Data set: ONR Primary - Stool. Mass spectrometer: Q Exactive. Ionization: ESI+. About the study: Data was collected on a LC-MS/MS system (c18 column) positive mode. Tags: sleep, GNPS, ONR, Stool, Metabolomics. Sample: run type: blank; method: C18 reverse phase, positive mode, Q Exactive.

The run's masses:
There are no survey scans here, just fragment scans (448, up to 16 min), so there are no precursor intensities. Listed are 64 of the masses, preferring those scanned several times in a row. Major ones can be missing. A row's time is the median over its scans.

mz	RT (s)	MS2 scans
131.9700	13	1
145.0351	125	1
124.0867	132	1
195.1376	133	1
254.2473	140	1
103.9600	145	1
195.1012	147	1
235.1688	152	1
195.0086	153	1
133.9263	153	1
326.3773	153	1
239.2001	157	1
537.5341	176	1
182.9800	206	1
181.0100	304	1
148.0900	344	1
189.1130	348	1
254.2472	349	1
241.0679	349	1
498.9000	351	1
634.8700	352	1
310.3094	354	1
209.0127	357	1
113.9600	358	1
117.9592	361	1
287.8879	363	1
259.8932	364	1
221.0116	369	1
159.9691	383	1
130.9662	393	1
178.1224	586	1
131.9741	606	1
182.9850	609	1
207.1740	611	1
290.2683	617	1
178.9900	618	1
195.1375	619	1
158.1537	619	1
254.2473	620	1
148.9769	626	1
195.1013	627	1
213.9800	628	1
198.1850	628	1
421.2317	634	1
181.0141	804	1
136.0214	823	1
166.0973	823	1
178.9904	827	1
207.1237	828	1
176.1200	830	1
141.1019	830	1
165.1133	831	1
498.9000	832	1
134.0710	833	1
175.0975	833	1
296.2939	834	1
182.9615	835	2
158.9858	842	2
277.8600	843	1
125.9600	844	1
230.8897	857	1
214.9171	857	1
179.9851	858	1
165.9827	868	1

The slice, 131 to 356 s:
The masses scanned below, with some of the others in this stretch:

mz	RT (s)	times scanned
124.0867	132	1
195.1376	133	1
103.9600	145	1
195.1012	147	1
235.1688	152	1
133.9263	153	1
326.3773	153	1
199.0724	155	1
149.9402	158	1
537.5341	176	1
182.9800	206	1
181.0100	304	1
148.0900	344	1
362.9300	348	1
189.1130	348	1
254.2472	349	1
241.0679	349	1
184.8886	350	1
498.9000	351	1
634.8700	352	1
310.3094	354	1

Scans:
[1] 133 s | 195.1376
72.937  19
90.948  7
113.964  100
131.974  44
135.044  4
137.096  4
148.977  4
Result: C12H19O2+; most likely C12H18O2 as [M+H]+. No structure assigned. Much of the strong signal is not assigned to this ion.

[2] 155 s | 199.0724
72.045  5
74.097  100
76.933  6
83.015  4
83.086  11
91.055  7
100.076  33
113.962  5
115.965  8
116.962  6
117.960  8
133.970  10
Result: Tentative composition C11H12NaO2+. This ion alone may not settle the call. Much of the strong signal is not assigned to this ion.

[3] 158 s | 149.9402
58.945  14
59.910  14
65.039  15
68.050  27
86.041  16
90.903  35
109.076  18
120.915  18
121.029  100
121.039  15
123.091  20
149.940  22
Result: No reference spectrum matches. No confident formula.

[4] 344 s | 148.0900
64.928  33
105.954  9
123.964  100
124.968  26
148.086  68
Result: Likely inorganic or metal-containing ion. Confidence 0.80.

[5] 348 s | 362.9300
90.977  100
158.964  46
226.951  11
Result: Likely salt cluster ion. Confidence 0.97.

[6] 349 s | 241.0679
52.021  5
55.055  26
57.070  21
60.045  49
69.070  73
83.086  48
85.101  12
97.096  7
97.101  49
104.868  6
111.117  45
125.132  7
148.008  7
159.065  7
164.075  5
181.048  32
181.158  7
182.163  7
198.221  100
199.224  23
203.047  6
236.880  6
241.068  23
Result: Ion formula C9H14NaO6+; adduct and structure open. Confidence 0.99.
Fragment ions: 241.068: C9H14NaO6+ (precursor); 181.048: C7H10NaO4+; 159.065: C7H11O4+; 85.101: C6H13+; 83.086: C6H11+; 69.070: C5H9+; 57.070: C4H9+; 55.055: C4H7+

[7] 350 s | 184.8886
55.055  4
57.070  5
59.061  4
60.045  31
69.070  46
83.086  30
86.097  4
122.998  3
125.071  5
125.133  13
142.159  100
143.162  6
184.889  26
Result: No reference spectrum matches. No confident formula.

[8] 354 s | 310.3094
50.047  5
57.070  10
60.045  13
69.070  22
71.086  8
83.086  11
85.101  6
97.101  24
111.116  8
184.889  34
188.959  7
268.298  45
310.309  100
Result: Ion formula C20H40NO+; adduct and structure open. Confidence 1.00.
Fragment ions: 310.309: C20H40NO+ (precursor); 111.116: C8H15+; 97.101: C7H13+; 85.101: C6H13+; 83.086: C6H11+; 71.086: C5H11+; 69.070: C5H9+; 60.045: C2H6NO+; 57.070: C4H9+

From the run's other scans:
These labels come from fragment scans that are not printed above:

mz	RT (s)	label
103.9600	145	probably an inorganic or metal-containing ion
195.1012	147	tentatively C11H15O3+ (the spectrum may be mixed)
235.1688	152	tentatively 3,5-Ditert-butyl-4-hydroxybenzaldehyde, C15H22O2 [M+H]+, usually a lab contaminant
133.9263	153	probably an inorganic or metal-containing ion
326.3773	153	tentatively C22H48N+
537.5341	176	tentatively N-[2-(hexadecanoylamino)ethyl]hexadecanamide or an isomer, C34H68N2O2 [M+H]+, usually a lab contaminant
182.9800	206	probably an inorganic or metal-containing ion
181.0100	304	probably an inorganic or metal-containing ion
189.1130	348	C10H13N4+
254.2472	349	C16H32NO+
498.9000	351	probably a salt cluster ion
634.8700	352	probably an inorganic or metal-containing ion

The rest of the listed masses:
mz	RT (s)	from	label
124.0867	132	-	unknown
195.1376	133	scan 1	probably C12H18O2 [M+H]+ (the spectrum may be mixed)
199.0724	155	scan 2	tentatively C11H12NaO2+ (the spectrum may be mixed)
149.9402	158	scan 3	unknown
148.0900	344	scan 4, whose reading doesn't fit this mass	unknown
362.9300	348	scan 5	probably a salt cluster ion
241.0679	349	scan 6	C9H14NaO6+
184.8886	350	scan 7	unknown
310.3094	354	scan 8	C20H40NO+